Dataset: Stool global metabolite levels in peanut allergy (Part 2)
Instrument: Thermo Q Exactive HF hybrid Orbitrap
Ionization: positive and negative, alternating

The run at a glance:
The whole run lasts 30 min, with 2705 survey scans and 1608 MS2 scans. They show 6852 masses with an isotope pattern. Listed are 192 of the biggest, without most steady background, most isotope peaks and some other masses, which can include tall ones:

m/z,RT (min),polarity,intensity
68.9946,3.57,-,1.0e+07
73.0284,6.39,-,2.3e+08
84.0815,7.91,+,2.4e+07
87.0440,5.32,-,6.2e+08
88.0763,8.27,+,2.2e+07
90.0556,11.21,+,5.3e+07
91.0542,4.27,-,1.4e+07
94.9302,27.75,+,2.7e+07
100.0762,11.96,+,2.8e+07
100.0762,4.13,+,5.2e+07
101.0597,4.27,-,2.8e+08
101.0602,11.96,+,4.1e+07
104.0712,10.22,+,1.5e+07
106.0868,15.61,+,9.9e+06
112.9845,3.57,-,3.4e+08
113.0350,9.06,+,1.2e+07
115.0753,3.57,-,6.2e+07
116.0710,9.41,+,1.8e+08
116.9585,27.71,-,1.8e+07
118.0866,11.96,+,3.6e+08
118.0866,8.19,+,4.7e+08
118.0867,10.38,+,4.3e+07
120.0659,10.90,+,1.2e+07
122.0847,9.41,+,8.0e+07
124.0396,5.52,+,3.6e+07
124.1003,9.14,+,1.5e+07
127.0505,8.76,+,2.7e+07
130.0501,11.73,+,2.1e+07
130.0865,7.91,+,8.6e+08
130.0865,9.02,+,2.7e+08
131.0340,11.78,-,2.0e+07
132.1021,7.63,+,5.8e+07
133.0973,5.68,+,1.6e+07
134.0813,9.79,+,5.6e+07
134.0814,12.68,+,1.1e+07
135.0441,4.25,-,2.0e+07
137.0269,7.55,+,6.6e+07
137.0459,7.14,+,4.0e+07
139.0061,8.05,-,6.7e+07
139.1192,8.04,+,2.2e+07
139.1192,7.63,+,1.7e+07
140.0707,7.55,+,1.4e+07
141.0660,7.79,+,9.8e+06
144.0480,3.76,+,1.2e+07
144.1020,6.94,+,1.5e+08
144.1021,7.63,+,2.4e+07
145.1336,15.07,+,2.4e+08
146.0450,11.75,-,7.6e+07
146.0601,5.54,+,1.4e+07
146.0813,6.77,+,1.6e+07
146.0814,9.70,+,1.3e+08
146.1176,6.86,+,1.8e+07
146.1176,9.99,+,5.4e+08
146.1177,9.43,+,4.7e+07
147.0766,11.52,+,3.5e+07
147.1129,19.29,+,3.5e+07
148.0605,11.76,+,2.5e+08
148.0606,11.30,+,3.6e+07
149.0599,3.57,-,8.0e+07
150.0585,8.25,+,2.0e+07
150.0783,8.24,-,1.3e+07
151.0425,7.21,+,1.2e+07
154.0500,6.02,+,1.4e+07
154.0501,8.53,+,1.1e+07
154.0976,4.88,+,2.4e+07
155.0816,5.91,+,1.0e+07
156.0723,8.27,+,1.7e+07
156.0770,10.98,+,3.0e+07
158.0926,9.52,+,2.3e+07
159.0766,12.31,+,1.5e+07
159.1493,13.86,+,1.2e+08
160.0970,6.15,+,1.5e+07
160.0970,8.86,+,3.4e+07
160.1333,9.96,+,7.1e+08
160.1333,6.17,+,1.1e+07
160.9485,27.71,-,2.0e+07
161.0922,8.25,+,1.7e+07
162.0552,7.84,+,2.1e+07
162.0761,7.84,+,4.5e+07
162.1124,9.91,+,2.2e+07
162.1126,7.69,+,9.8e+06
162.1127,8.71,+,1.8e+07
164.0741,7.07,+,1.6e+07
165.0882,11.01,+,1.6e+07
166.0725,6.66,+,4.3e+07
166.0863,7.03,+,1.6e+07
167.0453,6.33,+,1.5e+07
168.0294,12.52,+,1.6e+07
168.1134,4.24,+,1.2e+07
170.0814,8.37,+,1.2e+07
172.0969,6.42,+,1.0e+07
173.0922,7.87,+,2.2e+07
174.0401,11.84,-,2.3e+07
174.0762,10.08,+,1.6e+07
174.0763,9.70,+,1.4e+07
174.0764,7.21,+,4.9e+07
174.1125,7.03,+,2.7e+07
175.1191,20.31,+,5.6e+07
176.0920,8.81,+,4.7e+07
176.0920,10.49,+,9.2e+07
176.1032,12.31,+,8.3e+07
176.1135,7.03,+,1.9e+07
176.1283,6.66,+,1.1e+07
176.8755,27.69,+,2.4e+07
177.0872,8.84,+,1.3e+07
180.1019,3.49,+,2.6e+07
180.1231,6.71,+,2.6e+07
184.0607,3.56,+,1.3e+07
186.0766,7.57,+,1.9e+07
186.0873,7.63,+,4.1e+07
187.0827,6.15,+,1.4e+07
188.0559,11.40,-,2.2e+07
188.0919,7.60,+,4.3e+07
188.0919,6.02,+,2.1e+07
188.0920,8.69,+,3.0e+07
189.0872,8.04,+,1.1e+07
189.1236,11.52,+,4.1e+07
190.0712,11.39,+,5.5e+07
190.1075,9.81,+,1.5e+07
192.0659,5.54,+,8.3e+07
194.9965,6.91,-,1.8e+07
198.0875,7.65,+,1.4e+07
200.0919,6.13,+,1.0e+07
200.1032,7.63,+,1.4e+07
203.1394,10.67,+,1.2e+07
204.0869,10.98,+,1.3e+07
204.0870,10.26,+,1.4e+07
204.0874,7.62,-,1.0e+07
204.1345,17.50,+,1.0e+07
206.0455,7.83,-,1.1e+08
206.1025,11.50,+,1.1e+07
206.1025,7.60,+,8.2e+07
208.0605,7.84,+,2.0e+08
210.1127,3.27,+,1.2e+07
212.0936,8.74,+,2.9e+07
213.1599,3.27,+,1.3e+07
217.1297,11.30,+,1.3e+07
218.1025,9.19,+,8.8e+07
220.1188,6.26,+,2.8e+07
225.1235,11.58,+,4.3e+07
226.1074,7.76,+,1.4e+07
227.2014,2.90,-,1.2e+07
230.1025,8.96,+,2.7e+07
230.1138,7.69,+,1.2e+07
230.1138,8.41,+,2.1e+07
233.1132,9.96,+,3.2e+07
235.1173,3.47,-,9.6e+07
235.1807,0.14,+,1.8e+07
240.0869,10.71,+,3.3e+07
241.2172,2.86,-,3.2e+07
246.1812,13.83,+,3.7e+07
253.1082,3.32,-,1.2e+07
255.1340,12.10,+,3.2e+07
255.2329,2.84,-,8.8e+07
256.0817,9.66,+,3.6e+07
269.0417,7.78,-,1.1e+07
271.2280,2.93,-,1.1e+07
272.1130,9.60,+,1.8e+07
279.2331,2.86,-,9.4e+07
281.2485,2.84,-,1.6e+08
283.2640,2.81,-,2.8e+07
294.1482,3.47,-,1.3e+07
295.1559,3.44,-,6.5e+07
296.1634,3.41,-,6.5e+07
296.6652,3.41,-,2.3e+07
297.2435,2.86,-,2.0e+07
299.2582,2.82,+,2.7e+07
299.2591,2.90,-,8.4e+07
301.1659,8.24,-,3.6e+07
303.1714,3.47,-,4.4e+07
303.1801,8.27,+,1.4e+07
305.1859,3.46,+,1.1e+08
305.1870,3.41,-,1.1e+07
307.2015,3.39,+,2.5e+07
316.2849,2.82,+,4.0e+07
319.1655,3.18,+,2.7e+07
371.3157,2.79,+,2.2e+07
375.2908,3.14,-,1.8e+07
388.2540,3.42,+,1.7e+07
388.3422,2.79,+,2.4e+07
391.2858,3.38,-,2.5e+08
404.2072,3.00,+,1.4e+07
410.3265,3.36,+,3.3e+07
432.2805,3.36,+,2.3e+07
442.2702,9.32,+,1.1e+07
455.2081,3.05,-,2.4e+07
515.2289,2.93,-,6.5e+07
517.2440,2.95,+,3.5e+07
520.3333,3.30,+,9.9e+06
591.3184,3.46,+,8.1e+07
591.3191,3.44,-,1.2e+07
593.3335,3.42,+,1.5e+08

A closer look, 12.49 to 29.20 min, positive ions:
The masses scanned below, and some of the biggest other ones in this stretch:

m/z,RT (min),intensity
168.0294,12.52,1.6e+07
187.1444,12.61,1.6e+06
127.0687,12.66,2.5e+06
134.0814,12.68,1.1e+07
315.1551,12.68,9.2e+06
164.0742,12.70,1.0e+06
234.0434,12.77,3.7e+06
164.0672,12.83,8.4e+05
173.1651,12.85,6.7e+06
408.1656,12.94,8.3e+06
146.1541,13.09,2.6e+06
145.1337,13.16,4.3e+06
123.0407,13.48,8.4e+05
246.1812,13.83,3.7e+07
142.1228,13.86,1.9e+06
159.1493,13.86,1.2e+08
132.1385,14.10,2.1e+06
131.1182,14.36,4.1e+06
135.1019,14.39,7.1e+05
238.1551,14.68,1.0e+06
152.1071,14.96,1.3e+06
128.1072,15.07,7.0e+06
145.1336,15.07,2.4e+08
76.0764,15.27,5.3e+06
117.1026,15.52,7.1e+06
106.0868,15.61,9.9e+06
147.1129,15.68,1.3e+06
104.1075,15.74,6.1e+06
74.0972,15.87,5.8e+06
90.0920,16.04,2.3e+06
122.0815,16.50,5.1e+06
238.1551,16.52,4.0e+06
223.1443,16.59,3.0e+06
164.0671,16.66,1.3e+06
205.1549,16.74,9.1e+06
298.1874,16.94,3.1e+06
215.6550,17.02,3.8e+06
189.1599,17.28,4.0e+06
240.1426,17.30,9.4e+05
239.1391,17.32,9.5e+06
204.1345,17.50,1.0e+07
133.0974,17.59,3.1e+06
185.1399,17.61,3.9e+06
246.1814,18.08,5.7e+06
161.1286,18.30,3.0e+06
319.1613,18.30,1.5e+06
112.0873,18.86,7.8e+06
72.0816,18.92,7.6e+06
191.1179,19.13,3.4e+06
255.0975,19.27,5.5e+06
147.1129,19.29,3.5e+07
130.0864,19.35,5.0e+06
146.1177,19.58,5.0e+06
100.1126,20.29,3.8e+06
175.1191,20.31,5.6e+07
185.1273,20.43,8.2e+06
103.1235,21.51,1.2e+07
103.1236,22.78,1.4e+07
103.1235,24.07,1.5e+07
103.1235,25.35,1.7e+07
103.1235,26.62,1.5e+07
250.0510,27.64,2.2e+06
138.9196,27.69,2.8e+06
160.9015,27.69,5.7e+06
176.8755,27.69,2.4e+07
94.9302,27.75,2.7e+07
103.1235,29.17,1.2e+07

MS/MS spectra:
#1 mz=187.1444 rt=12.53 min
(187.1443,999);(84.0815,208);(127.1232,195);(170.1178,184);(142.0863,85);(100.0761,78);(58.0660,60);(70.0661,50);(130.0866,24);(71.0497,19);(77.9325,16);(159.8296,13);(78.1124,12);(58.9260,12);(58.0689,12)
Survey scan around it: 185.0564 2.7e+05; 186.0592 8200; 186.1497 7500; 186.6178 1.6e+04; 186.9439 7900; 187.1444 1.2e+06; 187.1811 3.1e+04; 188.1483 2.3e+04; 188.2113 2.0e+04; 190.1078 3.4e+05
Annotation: Likely formula C9H18N2O2 ([M+H]+, ion C9H19N2O2+).
Fragment ions:
58.0660 = C3H8N+ (C6H11NO2 lost)
70.0661 = C4H8N+ (C5H11NO2 lost)
71.0497 = C4H7O+ (C5H12N2O lost)
84.0815 = C5H10N+ (C4H9NO2 lost)
100.0761 = C5H10NO+ (C4H9NO lost)
127.1232 = C7H15N2+ (C2H4O2 lost)
130.0866 = C6H12NO2+ (C3H7N lost)
142.0863 = C7H12NO2+ (C2H7N lost)
170.1178 = C9H16NO2+ (NH3 lost)
187.1443 = C9H19N2O2+ precursor
Chance of each structure for C9H18N2O2 [M+H]+:
2-[1-(3-aminopropyl)pyrrolidin-2-yl]acetic acid, NCCCN1CCCC1CC(=O)O (0.44)
something else (0.56)

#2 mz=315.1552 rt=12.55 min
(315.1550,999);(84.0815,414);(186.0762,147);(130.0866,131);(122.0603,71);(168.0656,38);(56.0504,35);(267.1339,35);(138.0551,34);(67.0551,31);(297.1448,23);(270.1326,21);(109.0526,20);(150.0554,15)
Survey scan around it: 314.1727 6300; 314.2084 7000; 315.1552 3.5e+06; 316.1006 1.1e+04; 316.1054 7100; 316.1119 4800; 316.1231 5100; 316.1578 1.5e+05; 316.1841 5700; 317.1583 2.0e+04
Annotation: Composition C14H23N2O6+; not identified further. Class: Carboxylic acids and derivatives.
Fragment ions:
56.0504 = C3H6N+
67.0551 = C5H7+
84.0815 = C5H10N+
122.0603 = C7H8NO+ (C7H15NO5 lost)
130.0866 = C6H12NO2+ (C8H11NO4 lost)
138.0551 = C7H8NO2+ (C7H15NO4 lost)
168.0656 = C8H10NO3+ (C6H13NO3 lost)
186.0762 = C8H12NO4+ (C6H11NO2 lost)
267.1339 = C13H19N2O4+ (CH4O2 lost)
297.1448 = C14H21N2O5+ (H2O lost)
315.1550 = C14H23N2O6+ precursor

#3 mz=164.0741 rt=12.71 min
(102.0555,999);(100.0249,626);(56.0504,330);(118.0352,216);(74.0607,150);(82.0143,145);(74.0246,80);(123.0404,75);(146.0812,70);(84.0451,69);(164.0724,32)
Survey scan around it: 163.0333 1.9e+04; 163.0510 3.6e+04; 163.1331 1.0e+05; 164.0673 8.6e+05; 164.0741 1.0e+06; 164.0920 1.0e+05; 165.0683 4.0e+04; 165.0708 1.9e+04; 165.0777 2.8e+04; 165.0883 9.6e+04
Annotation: [M]+ of C6H14NO2S; best candidate, uncertain: S-methylmethionine, C[S+](C)CCC(N)C(=O)O. The call may need more than this one scan.
Fragment ions:
56.0504 = C3H6N+ (C3H8O2S lost)
74.0246 = C2H4NO2+ (C4H10S lost)
74.0607 = C3H8NO+ (C3H6OS lost)
84.0451 = C4H6NO+
102.0555 = C4H8NO2+ (C2H6S lost)
164.0724 = C6H14NO2S+ precursor
Chance of each structure for C6H14NO2S [M]+:
S-methylmethionine, C[S+](C)CCC(N)C(=O)O (0.55)
something else (0.45)

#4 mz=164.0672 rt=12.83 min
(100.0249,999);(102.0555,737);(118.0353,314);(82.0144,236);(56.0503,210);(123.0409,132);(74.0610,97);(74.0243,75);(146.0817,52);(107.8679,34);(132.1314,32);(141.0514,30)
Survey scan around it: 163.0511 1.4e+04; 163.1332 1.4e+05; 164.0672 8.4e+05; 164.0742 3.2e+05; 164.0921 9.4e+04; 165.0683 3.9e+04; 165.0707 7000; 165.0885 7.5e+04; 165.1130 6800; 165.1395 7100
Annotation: Likely magnesium adduct ion: MgC6H10N3O+.

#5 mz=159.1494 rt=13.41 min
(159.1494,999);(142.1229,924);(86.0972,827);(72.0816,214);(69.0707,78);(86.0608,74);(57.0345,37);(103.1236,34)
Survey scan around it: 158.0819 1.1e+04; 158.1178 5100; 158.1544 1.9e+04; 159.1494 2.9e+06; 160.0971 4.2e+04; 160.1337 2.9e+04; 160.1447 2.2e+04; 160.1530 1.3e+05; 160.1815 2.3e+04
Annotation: [M+H]+ of C8H18N2O: C3:0 Cadaverine, CCC(=O)NCCCCCN. Class: Carboxylic acids and derivatives.
Fragment ions:
57.0345 = C3H5O+ (C5H14N2 lost)
69.0707 = C5H9+ (C3H10N2O lost)
72.0816 = C4H10N+ from *CCCCN
86.0608 = C4H8NO+ from *CNC(=O)CC
86.0972 = C5H12N+ from *CCCCCN
142.1229 = C8H16NO+ (NH3 lost)
159.1494 = C8H19N2O+ precursor
Chance of each structure for C8H18N2O [M+H]+:
C3:0 Cadaverine, CCC(=O)NCCCCCN (0.95)
something else (0.05)

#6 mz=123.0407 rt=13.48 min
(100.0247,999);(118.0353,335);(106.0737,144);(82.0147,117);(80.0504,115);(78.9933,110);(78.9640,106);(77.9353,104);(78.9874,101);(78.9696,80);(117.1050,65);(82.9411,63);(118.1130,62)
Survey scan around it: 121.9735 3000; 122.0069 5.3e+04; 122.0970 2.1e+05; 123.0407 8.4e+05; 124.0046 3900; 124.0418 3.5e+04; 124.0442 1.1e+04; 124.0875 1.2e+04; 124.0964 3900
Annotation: Likely magnesium adduct ion: MgC4H7N2O+.

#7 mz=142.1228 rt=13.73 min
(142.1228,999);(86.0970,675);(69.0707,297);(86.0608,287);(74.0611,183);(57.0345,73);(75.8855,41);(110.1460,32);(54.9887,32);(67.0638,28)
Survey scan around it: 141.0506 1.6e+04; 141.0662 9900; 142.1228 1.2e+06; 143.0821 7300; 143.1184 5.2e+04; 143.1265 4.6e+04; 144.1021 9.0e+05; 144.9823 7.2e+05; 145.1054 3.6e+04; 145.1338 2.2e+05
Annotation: This mass peaks at the same time as that of scan 5, and the two masses fit one molecule, C8H18N2O, as [M+H]+ there and [M+H-NH3]+ here. That would make the ion C8H16NO+.
Fragment ions:
57.0345 = C3H5O+ (C5H11N lost)
69.0707 = C5H9+ (C3H7NO lost)
74.0611 = C3H8NO+ (C5H8 lost)
86.0608 = C4H8NO+ (C4H8 lost)
86.0970 = C5H12N+ (C3H4O lost)
142.1228 = C8H16NO+ precursor

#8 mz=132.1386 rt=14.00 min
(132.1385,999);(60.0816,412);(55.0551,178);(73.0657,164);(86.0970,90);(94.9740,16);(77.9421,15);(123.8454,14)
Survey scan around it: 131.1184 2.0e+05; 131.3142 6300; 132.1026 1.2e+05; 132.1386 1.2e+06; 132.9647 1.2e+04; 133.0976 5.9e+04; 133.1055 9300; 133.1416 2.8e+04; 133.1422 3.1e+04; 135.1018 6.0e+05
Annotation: Composition C7H18NO+; not identified further. Class: Organonitrogen compounds.
Fragment ions:
55.0551 = C4H7+
60.0816 = C3H10N+ (C4H8O lost)
73.0657 = C4H9O+ (C3H9N lost)
86.0970 = C5H12N+ (C2H6O lost)
132.1385 = C7H18NO+ precursor
Chance of each structure for C7H18NO [M]+:
3-hydroxybutan-2-yl(trimethyl)azanium, CC(O)C(C)[N+](C)(C)C (0.08)
4-hydroxybutyl(trimethyl)azanium, C[N+](C)(C)CCCCO (0.08)
2-hydroxybutyl(trimethyl)azanium, CCC(O)C[N+](C)(C)C (0.07)
something else (0.77)

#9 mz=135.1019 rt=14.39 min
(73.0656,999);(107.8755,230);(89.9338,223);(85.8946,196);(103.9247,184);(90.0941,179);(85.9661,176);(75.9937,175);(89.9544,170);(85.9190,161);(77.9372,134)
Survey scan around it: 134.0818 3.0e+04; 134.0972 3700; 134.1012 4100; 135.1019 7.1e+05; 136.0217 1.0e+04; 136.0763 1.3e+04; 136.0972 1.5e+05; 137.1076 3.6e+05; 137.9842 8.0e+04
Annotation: Likely formula C6H14O3 ([M+H]+, ion C6H15O3+). Much of the strong signal is not assigned to this ion.

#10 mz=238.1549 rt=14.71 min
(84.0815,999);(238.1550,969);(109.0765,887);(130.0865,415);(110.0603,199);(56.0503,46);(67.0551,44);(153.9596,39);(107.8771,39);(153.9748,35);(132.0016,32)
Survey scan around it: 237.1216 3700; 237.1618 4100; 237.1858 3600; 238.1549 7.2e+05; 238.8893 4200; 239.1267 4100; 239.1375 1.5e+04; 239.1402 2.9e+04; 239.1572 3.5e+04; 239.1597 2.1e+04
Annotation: [M+H]+ of C12H19N3O2; a weak lead is 2-amino-6-(pyridin-2-ylmethylamino)hexanoic acid, NC(CCCCNCc1ccccn1)C(=O)O or something close to it. Class: Carboxylic acids and derivatives.
Fragment ions:
56.0503 = C3H6N+ (C9H14N2O2 lost)
67.0551 = C5H7+ (C7H13N3O2 lost)
84.0815 = C5H10N+ (C7H10N2O2 lost)
109.0765 = C6H9N2+ (C6H11NO2 lost)
110.0603 = C6H8NO+ (C6H12N2O lost)
130.0865 = C6H12NO2+ (C6H8N2 lost)
238.1550 = C12H20N3O2+ precursor
Chance of each structure for C12H19N3O2 [M+H]+:
2-amino-6-(pyridin-2-ylmethylamino)hexanoic acid, NC(CCCCNCc1ccccn1)C(=O)O (0.39)
something else (0.61)

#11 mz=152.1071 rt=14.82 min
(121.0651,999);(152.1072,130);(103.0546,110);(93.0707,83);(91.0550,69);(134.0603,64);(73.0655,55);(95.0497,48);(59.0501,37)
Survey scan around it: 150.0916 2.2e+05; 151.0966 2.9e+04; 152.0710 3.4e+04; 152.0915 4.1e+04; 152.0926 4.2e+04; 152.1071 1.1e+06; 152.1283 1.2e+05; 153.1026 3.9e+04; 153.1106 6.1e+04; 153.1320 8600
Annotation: N-Methyltyramine, C9H13NO, [M+H]+, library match (level 2). SMILES c1cc(CCNC)ccc1O.
Fragment ions:
91.0550 = C7H7+ benzyl/tropylium
93.0707 = C7H9+ (C2H5NO lost)
95.0497 = C6H7O+ from *c1ccc(O)cc1
103.0546 = C8H7+
121.0651 = C8H9O+ (CH5N lost)
152.1072 = C9H14NO+ precursor

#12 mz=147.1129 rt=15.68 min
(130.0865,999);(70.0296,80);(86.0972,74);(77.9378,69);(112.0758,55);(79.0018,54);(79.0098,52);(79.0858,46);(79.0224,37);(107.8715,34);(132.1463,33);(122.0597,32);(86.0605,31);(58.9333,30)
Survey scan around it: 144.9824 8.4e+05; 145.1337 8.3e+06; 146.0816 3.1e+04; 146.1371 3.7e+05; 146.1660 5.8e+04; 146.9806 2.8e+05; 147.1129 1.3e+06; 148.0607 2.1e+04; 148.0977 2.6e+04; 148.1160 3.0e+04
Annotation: Composition C6H15N2O2+; not identified further.
Fragment ions:
70.0296 = C3H4NO+
86.0972 = C5H12N+ (CH3NO2 lost)
112.0758 = C6H10NO+ (H2O + NH3 lost)
130.0865 = C6H12NO2+ (NH3 lost)

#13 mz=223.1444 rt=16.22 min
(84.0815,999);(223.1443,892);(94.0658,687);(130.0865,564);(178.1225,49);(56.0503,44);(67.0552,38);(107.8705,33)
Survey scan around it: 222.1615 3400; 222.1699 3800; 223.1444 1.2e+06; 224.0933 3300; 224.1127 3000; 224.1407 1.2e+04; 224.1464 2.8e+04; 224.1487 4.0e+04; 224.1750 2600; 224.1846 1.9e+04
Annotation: Composition C12H19N2O2+; not identified further. Class: Carboxylic acids and derivatives.
Fragment ions:
56.0503 = C3H6N+ (C9H13NO2 lost)
84.0815 = C5H10N+ (C7H9NO2 lost)
94.0658 = C6H8N+ (C6H11NO2 lost)
130.0865 = C6H12NO2+ (C6H7N lost)
178.1225 = C11H16NO+ (CH3NO lost)
223.1443 = C12H19N2O2+ precursor

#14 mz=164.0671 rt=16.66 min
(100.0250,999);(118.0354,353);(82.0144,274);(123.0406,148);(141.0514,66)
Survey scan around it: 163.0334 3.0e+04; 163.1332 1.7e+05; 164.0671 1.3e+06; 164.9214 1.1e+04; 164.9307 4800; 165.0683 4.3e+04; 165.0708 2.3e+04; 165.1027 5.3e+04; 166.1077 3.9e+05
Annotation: Likely magnesium adduct ion: MgC6H10N3O+.

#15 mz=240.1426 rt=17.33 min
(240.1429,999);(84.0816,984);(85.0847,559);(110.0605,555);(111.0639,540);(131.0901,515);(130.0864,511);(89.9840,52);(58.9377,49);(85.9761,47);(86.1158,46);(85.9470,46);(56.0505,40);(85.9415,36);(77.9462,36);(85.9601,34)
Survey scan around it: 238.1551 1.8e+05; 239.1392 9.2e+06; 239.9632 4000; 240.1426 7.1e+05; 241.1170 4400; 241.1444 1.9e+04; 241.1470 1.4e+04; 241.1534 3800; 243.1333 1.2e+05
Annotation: Likely formula C12H18N2O3 ([M+H]+, ion C12H19N2O3+). The selected precursor is its M+1 isotope peak.

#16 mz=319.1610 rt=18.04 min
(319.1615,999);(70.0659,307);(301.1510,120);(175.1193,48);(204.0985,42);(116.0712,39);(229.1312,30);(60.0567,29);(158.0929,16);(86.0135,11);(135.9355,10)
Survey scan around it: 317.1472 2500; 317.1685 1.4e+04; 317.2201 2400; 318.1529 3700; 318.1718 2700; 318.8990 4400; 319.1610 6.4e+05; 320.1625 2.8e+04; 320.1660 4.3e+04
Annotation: Likely formula C12H22N4O6 ([M+H]+, ion C12H23N4O6+). Class: Carboxylic acids and derivatives.
Fragment ions:
70.0659 = C4H8N+
116.0712 = C5H10NO2+
158.0929 = C6H12N3O2+ (C6H11NO4 lost)
175.1193 = C6H15N4O2+ (C6H8O4 lost)
204.0985 = C7H14N3O4+ (C5H9NO2 lost)
301.1510 = C12H21N4O5+ (H2O lost)
319.1615 = C12H23N4O6+ precursor
Chance of each structure for C12H22N4O6 [M+H]+:
Imidazolone A, NC(CCCN=C1NC(=O)C(CC(O)C(O)CO)N1)C(=O)O (0.12)
NC1=NC(CC(O)C(O)CO)C(=O)N1CCCC(N)C(=O)O (0.10)
NC(CCCN=C1NC(C(=O)O)CC(C(O)CO)N1)C(=O)O (in silico) (0.03)
NC(CCCN=C1NCC(C(=O)C(O)C(O)CO)N1)C(=O)O (in silico) (0.03)
something else (0.72)

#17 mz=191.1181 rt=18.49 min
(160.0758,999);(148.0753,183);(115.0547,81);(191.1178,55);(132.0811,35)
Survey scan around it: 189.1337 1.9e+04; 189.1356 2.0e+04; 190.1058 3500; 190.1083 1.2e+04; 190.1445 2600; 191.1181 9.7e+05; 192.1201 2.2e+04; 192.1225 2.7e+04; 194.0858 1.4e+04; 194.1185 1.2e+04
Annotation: [M+H]+ of C11H14N2O; a weak lead is N-Methylserotonin, CNCCc1c[nH]c2ccc(O)cc12 or something close to it. Class: Indoles and derivatives.
Fragment ions:
115.0547 = C9H7+ (C2H8N2O lost)
148.0753 = C9H10NO+ (C2H5N lost)
160.0758 = C10H10NO+ (CH5N lost)
191.1178 = C11H15N2O+ precursor
Chance of each structure for C11H14N2O [M+H]+:
N-Methylserotonin, CNCCc1c[nH]c2ccc(O)cc12 (0.44)
something else (0.56)

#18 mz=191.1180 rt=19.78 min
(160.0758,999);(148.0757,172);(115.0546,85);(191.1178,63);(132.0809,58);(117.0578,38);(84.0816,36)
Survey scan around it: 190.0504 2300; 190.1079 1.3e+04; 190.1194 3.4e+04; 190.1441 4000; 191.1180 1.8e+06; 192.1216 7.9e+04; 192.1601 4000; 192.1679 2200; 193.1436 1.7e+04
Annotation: [M+H]+ of C11H14N2O; a weak lead is N-Methylserotonin, CNCCc1c[nH]c2ccc(O)cc12 or something close to it. Class: Indoles and derivatives.
Fragment ions:
115.0546 = C9H7+ (C2H8N2O lost)
132.0809 = C9H10N+ (C2H5NO lost)
148.0757 = C9H10NO+ (C2H5N lost)
160.0758 = C10H10NO+ (CH5N lost)
191.1178 = C11H15N2O+ precursor
Chance of each structure for C11H14N2O [M+H]+:
N-Methylserotonin, CNCCc1c[nH]c2ccc(O)cc12 (0.44)
something else (0.56)

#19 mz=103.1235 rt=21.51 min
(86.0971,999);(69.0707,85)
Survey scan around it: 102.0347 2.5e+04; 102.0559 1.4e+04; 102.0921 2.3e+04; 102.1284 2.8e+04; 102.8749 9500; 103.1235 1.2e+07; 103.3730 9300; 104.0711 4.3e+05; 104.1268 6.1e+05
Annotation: [M+H]+ of C5H14N2; a weak lead is Cadaverine, NCCCCCN or something close to it.
Fragment ions:
86.0971 = C5H12N+ (NH3 lost)
Chance of each structure for C5H14N2 [M+H]+:
Cadaverine, NCCCCCN (0.45)
something else (0.55)

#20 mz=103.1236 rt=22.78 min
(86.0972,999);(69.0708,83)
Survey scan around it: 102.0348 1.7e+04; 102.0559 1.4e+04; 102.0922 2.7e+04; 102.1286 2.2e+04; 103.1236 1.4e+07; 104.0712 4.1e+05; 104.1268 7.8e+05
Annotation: [M+H]+ of C5H14N2; a weak lead is Cadaverine, NCCCCCN or something close to it. Class: Organonitrogen compounds.
Fragment ions:
86.0972 = C5H12N+ (NH3 lost)
Chance of each structure for C5H14N2 [M+H]+:
Cadaverine, NCCCCCN (0.45)
something else (0.55)

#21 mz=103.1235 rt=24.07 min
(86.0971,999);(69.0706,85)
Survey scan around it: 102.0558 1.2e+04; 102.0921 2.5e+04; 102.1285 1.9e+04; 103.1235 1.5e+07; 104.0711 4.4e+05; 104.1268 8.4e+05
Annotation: [M+H]+ of C5H14N2; a weak lead is Cadaverine, NCCCCCN or something close to it. Class: Organonitrogen compounds.
Fragment ions:
86.0971 = C5H12N+ (NH3 lost)
Chance of each structure for C5H14N2 [M+H]+:
Cadaverine, NCCCCCN (0.45)
something else (0.55)

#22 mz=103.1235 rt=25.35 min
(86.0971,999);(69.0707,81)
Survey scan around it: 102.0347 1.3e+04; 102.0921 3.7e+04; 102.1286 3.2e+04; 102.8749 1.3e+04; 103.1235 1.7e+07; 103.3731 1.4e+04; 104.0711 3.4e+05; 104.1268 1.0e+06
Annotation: [M+H]+ of C5H14N2; a weak lead is Cadaverine, NCCCCCN or something close to it.
Fragment ions:
86.0971 = C5H12N+ (NH3 lost)
Chance of each structure for C5H14N2 [M+H]+:
Cadaverine, NCCCCCN (0.45)
something else (0.55)

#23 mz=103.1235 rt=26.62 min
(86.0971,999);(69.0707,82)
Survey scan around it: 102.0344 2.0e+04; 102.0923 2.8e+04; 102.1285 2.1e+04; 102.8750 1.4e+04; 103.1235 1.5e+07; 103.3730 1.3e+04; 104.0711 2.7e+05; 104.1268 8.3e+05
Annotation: [M+H]+ of C5H14N2; a weak lead is Cadaverine, NCCCCCN or something close to it. Class: Organonitrogen compounds.
Fragment ions:
86.0971 = C5H12N+ (NH3 lost)
Chance of each structure for C5H14N2 [M+H]+:
Cadaverine, NCCCCCN (0.45)
something else (0.55)

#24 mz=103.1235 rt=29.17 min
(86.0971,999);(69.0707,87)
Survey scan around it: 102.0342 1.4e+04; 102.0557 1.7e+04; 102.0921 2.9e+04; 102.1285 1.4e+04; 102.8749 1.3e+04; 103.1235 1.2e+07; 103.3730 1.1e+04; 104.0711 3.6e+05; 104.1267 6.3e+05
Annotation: [M+H]+ of C5H14N2; a weak lead is Cadaverine, NCCCCCN or something close to it.
Fragment ions:
86.0971 = C5H12N+ (NH3 lost)
Chance of each structure for C5H14N2 [M+H]+:
Cadaverine, NCCCCCN (0.45)
something else (0.55)

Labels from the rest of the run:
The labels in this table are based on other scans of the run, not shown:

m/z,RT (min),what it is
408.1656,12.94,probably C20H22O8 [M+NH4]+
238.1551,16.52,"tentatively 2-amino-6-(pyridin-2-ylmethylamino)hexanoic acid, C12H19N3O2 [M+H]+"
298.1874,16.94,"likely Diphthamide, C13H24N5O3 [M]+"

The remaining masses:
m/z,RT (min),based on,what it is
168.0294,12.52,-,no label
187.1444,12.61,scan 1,probably C9H18N2O2 [M+H]+
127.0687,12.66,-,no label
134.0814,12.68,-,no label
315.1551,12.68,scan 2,C14H23N2O6+
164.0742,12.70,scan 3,"tentatively S-methylmethionine, C6H14NO2S [M]+"
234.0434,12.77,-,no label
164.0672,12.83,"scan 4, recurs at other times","probably a magnesium adduct ion (perhaps background, or a peak's tail)"
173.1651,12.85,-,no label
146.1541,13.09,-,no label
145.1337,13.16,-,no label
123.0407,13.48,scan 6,probably a magnesium adduct ion
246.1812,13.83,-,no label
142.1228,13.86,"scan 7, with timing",probably [M+H-NH3]+ of the molecule that gives 159.1493 (C3:0 Cadaverine)
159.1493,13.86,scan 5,"C3:0 Cadaverine, C8H18N2O [M+H]+"
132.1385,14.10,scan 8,C7H18NO+
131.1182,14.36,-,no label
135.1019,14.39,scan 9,probably C6H14O3 [M+H]+ (the spectrum may be mixed)
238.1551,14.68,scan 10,"tentatively 2-amino-6-(pyridin-2-ylmethylamino)hexanoic acid or an isomer, C12H19N3O2 [M+H]+"
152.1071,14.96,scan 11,"putatively N-Methyltyramine, C9H13NO [M+H]+"
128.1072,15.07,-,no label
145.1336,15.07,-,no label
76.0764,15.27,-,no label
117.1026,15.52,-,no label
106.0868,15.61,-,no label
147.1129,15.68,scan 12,C6H15N2O2+
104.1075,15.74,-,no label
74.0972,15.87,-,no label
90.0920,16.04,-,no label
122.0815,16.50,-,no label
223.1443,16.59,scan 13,C12H19N2O2+
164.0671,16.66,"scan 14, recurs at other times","probably a magnesium adduct ion (perhaps background, or a peak's tail)"
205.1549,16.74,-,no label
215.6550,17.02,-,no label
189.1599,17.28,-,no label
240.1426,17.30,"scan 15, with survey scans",probably an isotope peak of 239.1391
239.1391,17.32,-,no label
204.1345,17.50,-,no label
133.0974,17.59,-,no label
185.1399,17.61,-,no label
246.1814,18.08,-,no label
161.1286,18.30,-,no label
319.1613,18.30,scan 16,probably C12H22N4O6 [M+H]+
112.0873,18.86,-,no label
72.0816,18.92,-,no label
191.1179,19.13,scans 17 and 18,"tentatively N-Methylserotonin or an isomer, C11H14N2O [M+H]+"
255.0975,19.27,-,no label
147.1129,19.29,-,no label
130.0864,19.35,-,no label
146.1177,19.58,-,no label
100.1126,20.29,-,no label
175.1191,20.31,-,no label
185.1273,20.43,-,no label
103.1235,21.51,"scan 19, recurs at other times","tentatively Cadaverine or an isomer, C5H14N2 [M+H]+ (perhaps background, or a peak's tail)"
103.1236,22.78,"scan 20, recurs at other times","tentatively Cadaverine or an isomer, C5H14N2 [M+H]+ (perhaps background, or a peak's tail)"
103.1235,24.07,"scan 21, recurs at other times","tentatively Cadaverine or an isomer, C5H14N2 [M+H]+ (perhaps background, or a peak's tail)"
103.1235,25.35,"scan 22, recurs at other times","tentatively Cadaverine or an isomer, C5H14N2 [M+H]+ (perhaps background, or a peak's tail)"
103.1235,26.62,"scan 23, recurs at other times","tentatively Cadaverine or an isomer, C5H14N2 [M+H]+ (perhaps background, or a peak's tail)"
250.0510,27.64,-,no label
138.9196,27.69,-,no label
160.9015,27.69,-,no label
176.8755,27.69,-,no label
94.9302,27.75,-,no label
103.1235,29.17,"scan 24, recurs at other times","tentatively Cadaverine or an isomer, C5H14N2 [M+H]+ (perhaps background, or a peak's tail)"

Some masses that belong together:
- At 13.86 min, 2 masses probably come from one molecule, C3:0 Cadaverine (C8H18N2O): 159.1493 [M+H]+ and 142.1228 [M+H-NH3]+.